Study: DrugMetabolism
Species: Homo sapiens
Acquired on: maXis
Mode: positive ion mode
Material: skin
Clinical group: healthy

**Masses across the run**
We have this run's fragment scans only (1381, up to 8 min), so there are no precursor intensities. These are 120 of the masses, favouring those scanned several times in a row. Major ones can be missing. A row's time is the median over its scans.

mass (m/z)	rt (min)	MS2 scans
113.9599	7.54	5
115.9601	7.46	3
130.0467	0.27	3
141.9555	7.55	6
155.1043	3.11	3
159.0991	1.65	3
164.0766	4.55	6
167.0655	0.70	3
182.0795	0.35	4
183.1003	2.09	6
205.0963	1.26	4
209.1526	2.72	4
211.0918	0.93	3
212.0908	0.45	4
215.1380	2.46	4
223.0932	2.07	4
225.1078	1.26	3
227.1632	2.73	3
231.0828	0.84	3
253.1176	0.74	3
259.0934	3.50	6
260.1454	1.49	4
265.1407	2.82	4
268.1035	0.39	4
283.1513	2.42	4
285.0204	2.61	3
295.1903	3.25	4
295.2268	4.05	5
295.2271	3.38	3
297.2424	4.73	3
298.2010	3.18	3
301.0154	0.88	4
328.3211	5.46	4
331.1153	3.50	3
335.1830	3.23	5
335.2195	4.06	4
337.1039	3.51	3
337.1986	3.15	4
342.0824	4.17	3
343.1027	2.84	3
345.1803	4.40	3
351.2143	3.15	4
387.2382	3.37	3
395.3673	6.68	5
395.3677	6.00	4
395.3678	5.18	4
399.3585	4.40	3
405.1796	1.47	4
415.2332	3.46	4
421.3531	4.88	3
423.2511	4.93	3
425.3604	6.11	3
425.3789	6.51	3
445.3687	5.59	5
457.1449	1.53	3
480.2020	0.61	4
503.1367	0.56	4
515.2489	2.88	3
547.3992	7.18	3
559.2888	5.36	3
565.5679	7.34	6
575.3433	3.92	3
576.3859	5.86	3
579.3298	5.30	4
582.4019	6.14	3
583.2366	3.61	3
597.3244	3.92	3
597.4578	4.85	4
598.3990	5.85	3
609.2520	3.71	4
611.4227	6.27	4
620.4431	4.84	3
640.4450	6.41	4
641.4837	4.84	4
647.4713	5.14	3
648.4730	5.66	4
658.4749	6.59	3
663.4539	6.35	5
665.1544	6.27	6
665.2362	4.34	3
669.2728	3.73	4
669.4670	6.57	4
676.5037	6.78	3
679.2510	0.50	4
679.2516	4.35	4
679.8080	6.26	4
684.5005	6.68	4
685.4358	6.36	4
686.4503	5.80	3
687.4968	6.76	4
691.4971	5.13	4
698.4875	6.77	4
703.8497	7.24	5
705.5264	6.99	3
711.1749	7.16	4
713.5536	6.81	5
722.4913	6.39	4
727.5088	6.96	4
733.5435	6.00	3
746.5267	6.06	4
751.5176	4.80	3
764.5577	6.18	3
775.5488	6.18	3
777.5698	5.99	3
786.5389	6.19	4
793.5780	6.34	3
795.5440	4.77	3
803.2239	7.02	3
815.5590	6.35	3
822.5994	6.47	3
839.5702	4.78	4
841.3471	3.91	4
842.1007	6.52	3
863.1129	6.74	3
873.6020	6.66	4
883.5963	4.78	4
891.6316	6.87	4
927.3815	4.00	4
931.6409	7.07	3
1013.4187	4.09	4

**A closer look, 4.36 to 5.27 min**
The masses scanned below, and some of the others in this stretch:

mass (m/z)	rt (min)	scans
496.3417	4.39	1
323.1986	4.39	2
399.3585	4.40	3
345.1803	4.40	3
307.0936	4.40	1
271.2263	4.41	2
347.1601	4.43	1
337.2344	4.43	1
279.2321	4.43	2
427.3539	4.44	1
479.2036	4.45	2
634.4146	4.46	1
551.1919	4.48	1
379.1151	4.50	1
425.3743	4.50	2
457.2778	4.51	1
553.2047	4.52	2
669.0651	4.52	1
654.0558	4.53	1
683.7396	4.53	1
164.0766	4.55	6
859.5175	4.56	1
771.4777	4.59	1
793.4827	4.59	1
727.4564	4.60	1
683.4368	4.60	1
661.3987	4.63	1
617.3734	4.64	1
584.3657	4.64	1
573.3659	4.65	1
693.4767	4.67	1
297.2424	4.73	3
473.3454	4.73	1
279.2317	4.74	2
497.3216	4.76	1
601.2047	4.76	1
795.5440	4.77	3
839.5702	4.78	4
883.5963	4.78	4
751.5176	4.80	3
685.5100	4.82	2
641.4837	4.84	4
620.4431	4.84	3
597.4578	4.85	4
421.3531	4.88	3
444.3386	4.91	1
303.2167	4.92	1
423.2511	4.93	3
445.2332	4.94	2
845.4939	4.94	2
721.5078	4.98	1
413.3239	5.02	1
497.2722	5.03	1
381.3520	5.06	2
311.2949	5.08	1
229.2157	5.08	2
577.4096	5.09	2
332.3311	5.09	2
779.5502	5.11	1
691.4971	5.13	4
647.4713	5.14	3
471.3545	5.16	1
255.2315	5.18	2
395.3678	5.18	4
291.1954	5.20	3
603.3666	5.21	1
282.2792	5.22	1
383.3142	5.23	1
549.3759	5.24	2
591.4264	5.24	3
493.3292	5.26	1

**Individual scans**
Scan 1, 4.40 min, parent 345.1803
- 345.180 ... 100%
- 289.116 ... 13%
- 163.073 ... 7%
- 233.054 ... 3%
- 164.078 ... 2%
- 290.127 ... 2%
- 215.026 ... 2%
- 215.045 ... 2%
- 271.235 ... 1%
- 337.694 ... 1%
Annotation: Peaks explained: 289.116 C15H17N2O4+, 163.073 C10H11O2+. Ion formula probably C19H25N2O4+. Estimated probability 0.57.

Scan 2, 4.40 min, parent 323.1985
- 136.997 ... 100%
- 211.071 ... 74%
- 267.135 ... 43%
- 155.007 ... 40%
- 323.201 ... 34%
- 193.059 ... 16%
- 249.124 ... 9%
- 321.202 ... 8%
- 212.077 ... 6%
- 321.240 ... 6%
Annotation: Ion formula probably C15H32O5P+. This scan alone may not settle the call.

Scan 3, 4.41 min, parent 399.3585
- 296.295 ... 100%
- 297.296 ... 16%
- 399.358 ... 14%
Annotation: Likely pendecamaine, CCCCCCCCCCCCCCCC(=O)NCCC[N+](C)(C)CC(=O)[O-] or a close isomer (C23H46N2O3, [M+H]+). Estimated probability 0.80.

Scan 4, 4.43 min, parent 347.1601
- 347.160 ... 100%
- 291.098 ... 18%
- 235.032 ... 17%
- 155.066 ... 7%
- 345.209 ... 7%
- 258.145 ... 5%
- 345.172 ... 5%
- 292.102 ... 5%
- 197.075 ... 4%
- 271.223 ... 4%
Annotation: Ion formula probably C14H29NaO6P+. This scan alone may not settle the call.

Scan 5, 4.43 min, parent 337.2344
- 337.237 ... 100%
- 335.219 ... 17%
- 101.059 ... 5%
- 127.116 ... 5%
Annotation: Ion formula probably C18H34NaO4+. This scan alone may not settle the call.

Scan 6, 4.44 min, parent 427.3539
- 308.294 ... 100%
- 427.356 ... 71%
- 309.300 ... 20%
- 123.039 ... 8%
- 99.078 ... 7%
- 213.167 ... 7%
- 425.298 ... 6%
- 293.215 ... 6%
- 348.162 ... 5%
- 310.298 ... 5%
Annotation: Assigned ions: 308.294 C20H38NO+, 123.039 C2H7N2O4+. Ion formula probably C24H47N2O4+. Estimated probability 0.65.
Possible structures for C24H46N2O4 [M+H]+ (probability):
  0.43 CCCCCCCCC=CCCCCCCCC(=O)NCCN(CCO)CC(=O)O
  0.57 something else

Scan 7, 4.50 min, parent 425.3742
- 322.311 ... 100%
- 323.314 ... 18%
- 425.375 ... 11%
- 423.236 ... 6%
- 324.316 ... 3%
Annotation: Tentatively CCCCCCCCC=CCCCCCCCC(=O)NCCC[N+](C)(C)CC(=O)[O-] or a related isomer (C25H48N2O3, [M+H]+). Estimated probability 0.69.

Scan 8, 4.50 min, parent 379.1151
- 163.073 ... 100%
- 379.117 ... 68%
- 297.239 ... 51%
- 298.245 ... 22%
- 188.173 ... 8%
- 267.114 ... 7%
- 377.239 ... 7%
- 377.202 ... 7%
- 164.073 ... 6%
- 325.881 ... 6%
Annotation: Ion formula probably C20H20NaO6+. Estimated probability 0.57.

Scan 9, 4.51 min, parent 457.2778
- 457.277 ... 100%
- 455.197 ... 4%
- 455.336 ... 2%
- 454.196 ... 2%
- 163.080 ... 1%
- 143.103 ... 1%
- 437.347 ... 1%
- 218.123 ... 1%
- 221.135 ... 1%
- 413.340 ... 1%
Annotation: Ion formula probably C22H42NaO8+. Another ion of the same compound would help confirm this.

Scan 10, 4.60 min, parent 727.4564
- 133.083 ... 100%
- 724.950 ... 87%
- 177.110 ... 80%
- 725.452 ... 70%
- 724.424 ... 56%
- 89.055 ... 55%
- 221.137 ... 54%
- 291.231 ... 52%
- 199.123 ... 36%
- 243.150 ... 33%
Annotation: Ion formula probably C37H68NaO12+. This spectrum alone may not be enough to confirm it.

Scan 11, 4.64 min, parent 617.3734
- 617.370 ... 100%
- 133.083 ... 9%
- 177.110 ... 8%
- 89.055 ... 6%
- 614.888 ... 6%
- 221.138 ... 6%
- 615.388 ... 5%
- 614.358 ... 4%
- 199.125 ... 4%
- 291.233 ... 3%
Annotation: Ion formula probably C28H57O14+. This scan alone may not settle the call.

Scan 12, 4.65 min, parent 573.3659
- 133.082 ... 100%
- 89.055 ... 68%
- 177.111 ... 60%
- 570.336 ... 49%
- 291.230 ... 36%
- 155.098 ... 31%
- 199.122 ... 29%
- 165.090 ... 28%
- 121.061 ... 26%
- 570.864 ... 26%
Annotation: Ion formula probably C30H53O10+. This scan alone may not settle the call.

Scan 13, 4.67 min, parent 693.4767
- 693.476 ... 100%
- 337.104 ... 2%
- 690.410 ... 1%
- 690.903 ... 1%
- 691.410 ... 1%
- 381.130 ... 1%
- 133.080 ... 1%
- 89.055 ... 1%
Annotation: Ion formula probably C34H70NaO12+. This scan alone may not settle the call.

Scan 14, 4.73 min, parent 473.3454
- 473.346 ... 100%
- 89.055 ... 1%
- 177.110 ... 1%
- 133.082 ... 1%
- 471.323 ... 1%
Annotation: Ion formula probably C26H49O7+. This scan alone may not settle the call.

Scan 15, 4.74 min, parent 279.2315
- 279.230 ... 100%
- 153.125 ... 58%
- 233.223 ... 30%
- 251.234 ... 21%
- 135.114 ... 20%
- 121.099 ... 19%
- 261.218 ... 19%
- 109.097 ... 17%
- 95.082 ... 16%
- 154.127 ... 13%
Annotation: Composition C18H31O2+; not identified further. This scan alone may not settle the call.

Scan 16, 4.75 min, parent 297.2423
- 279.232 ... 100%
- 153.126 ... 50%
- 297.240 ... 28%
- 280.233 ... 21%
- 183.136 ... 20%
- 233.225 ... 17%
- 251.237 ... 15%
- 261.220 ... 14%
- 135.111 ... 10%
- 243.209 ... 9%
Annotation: Peaks explained: 279.232 C18H31O2+, 183.136 C11H19O2+, 153.126 C10H17O+. C18H33O3+; most likely C18H32O3 as [M+H]+. No structure assigned. Estimated probability 0.83.

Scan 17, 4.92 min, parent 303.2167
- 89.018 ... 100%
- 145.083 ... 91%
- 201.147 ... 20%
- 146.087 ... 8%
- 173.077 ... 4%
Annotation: Composition C16H31O5+; not identified further. This scan alone may not settle the call. Much of the strong signal is not assigned to this ion.

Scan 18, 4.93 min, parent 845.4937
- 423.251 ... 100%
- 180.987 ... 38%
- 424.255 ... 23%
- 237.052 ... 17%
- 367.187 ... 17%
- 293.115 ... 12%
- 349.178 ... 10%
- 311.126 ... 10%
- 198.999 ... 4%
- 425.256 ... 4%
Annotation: Peaks explained: 198.999 C4H8O7P+, 180.987 C4H6O6P+. Ion formula probably C40H79O14P2+. Estimated probability 0.66.

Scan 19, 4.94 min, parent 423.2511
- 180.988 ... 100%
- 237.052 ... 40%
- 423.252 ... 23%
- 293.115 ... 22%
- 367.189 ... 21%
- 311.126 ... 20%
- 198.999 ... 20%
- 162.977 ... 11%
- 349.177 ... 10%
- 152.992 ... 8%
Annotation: Fragment formulas: 237.052 C8H14O6P+, 180.988 C4H6O6P+. Likely dibutyl 2-dibutoxyphosphorylbutanedioate, CCCCOC(=O)CC(C(=O)OCCCC)P(=O)(OCCCC)OCCCC (C20H39O7P, [M+H]+). Estimated probability 0.76.
Possible structures for C20H39O7P [M+H]+ (probability):
  0.76 dibutyl 2-dibutoxyphosphorylbutanedioate, CCCCOC(=O)CC(C(=O)OCCCC)P(=O)(OCCCC)OCCCC
  0.24 something else

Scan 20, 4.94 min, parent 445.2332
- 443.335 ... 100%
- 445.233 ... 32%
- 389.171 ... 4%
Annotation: Appears at about the same time as scan 19, and together they fit one molecule, C20H39O7P, as [M+H]+ there and [M+Na]+ here. That would make the ion C20H39NaO7P+.

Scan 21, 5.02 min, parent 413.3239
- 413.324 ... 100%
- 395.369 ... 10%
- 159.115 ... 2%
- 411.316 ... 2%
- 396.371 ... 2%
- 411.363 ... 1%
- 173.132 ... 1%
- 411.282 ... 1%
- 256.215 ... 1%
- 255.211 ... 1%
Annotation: Ion formula probably C22H46NaO5+. Another ion of the same compound would help confirm this.

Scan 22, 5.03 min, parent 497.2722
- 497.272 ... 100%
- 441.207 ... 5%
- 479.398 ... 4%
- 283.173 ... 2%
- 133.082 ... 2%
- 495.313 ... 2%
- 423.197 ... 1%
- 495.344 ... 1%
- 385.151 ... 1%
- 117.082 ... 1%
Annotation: Composition C24H42NaO9+; not identified further. Another ion of the same compound would help confirm this.

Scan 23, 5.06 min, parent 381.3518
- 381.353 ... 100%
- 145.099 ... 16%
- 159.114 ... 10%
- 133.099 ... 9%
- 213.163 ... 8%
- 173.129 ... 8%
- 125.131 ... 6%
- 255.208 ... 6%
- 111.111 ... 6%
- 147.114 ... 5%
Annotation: Fragments: 213.163 C16H21+, 145.099 C11H13+, 133.099 C10H13+, 125.131 C9H17+. Ion formula probably C28H45+.

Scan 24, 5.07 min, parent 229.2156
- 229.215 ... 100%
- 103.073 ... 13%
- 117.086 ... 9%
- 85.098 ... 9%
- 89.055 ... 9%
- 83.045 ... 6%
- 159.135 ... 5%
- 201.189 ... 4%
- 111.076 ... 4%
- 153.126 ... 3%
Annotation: Composition C14H29O2+; not identified further.

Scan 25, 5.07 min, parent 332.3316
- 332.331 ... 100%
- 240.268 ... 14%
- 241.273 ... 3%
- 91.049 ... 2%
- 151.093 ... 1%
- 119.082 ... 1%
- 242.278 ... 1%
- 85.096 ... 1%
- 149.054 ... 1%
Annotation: Likely Benzyl-dimethyl-tetradecylammonium, CCCCCCCCCCCCCC[N+](C)(C)Cc1ccccc1 or a close isomer (C23H42N, [M]+). Estimated probability 0.82. Class: Benzene and substituted derivatives. This scan alone may not settle the call.
Possible structures (probability):
  0.44 Benzyl-dimethyl-tetradecylammonium, CCCCCCCCCCCCCC[N+](C)(C)Cc1ccccc1 as [M]+
  0.06 N-benzylhexadecan-1-amine, CCCCCCCCCCCCCCCCNCc1ccccc1 as [M+H]+
  0.05 N-benzyl-N-ethyltetradecan-1-amine, CCCCCCCCCCCCCCN(CC)Cc1ccccc1 as [M+H]+
  0.04 benzyl-dodecyl-diethylazanium, CCCCCCCCCCCC[N+](CC)(CC)Cc1ccccc1 as [M]+
  0.41 something else

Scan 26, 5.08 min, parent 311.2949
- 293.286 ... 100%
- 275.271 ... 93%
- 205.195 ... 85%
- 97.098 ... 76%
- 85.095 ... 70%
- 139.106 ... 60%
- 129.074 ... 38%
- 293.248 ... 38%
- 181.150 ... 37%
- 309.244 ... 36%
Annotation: Assigned ions: 293.286 C20H37O+, 275.271 C20H35+. Composition C20H39O2+; not identified further.

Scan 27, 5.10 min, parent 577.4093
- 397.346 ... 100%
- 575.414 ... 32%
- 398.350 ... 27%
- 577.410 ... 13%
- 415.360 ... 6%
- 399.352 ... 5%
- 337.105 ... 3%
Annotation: Ion formula probably C34H57O7+. This scan alone may not settle the call. Estimated probability 0.78.
Possible structures for C34H56O7 [M+H]+ (probability):
  0.16 CC1CCC2(CC3CC4C5CCC6CC(OC7OC(CO)C(O)C(O)C7O)CCC6(C)C5CCC4(C)C3C2C)OC1
  0.10 CC(C)C(C)CCC(C)C1CCC2C3CC=C4CC(OC5OC(CO)C(O)C(O)C5O)CCC4(C)C3C(=O)CC12C
  0.74 something else

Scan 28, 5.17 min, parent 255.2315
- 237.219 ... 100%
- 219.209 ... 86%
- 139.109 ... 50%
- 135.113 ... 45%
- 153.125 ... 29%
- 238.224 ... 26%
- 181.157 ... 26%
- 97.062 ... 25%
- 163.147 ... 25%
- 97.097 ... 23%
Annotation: Peaks explained: 237.219 C16H29O+, 219.209 C16H27+, 153.125 C10H17O+. Composition C16H31O2+; not identified further. Much of the strong signal is not assigned to this ion.

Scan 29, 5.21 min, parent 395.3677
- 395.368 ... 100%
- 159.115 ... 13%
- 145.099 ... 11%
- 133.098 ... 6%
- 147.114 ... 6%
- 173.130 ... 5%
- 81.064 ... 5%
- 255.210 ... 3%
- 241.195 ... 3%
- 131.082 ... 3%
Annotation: Ion formula probably C29H47+. This scan alone may not settle the call.

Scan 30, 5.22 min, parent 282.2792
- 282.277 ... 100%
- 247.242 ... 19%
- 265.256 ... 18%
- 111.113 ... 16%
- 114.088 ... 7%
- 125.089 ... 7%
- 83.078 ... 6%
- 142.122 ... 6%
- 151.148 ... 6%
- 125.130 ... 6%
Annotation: Assigned product ions: 247.242 C18H31+, 142.122 C8H16NO+. Probably FA 18:1 amide, C18H35NO, as [M+H]+.

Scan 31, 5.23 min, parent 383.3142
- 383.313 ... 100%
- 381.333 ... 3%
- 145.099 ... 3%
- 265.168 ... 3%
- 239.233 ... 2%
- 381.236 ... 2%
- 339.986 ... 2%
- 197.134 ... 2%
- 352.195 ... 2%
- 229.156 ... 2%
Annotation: Composition C23H43O4+; not identified further. This scan alone may not settle the call.

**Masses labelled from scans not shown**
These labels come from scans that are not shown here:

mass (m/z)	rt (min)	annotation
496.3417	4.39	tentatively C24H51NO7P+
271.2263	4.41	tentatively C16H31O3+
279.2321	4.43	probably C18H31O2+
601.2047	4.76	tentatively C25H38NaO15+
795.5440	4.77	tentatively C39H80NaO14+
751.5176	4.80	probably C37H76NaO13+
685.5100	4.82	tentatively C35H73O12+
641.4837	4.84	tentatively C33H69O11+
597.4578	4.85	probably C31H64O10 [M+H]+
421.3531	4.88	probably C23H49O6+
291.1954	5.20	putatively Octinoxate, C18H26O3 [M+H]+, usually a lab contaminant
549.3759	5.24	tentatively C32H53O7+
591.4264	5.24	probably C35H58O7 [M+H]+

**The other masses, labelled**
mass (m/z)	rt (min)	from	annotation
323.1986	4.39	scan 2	tentatively C15H32O5P+
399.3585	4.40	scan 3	likely pendecamaine or an isomer, C23H46N2O3 [M+H]+, usually a lab contaminant
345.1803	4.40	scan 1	tentatively C19H25N2O4+
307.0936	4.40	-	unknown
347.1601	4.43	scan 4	tentatively C14H29NaO6P+
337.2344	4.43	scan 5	tentatively C18H34NaO4+
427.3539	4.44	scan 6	tentatively C24H47N2O4+
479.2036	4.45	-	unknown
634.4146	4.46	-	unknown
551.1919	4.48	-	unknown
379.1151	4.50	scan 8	tentatively C20H20NaO6+
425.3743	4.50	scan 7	tentatively CCCCCCCCC=CCCCCCCCC(=O)NCCC[N+](C)(C)CC(=O)[O-] or an isomer, C25H48N2O3 [M+H]+, usually a lab contaminant
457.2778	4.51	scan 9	tentatively C22H42NaO8+
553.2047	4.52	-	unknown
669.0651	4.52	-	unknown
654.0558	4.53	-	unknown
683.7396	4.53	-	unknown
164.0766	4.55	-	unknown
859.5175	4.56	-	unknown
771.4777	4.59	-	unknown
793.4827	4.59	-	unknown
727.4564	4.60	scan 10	tentatively C37H68NaO12+, in a PEG-type series, so probably a contaminant
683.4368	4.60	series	probably a PEG-type polymer or detergent, one of a series 44.026 Da apart in neutral mass
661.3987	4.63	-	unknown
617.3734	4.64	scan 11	tentatively C28H57O14+
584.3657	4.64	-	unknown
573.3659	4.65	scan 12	tentatively C30H53O10+, in a PEG-type series, so probably a contaminant
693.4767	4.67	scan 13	tentatively C34H70NaO12+
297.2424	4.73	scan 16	probably C18H32O3 [M+H]+
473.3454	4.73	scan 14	tentatively C26H49O7+
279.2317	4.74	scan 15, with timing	probably [M+H-H2O]+ of the molecule that gives 297.2424 (C18H32O3)
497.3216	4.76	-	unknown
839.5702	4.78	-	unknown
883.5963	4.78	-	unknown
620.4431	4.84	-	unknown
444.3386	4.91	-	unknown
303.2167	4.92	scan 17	probably C16H31O5+ (the spectrum may be mixed)
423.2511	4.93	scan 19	likely dibutyl 2-dibutoxyphosphorylbutanedioate, C20H39O7P [M+H]+, usually a lab contaminant
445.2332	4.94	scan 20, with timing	probably [M+Na]+ of the molecule that gives 423.2511 (likely dibutyl 2-dibutoxyphosphorylbutanedioate), usually a lab contaminant
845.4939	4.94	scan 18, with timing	probably [2M+H]+ of the molecule that gives 423.2511 (likely dibutyl 2-dibutoxyphosphorylbutanedioate), usually a lab contaminant
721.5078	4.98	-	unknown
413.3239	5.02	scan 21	tentatively C22H46NaO5+
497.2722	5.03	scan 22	probably C24H42NaO9+
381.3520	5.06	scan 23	tentatively C28H45+
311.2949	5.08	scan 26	probably C20H39O2+
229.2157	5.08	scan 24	probably C14H29O2+
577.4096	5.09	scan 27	tentatively C34H57O7+
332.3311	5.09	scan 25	likely Benzyl-dimethyl-tetradecylammonium or an isomer, C23H42N [M]+, usually a lab contaminant
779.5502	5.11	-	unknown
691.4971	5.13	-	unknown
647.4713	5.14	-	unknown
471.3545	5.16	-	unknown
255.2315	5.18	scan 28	probably C16H31O2+ (the spectrum may be mixed)
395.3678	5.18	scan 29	tentatively C29H47+
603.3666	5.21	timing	probably [2M+Na]+ of the molecule that gives 291.1954 (putatively Octinoxate), usually a lab contaminant
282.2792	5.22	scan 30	likely FA 18:1 amide, C18H35NO [M+H]+, usually a lab contaminant
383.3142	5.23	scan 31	probably C23H43O4+
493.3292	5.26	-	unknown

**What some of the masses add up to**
- At 4.73 min, 2 masses probably come from one molecule, C18H32O3: 297.2424 [M+H]+ and 279.2317 [M+H-H2O]+.
- At 4.93 min, 3 masses probably come from one molecule, likely dibutyl 2-dibutoxyphosphorylbutanedioate (C20H39O7P), usually a lab contaminant: 423.2511 [M+H]+, 445.2332 [M+Na]+ and 845.4939 [2M+H]+.
- At 5.20 min, 2 masses probably come from one molecule, putatively Octinoxate (C18H26O3), usually a lab contaminant: 291.1954 [M+H]+ and 603.3666 [2M+Na]+.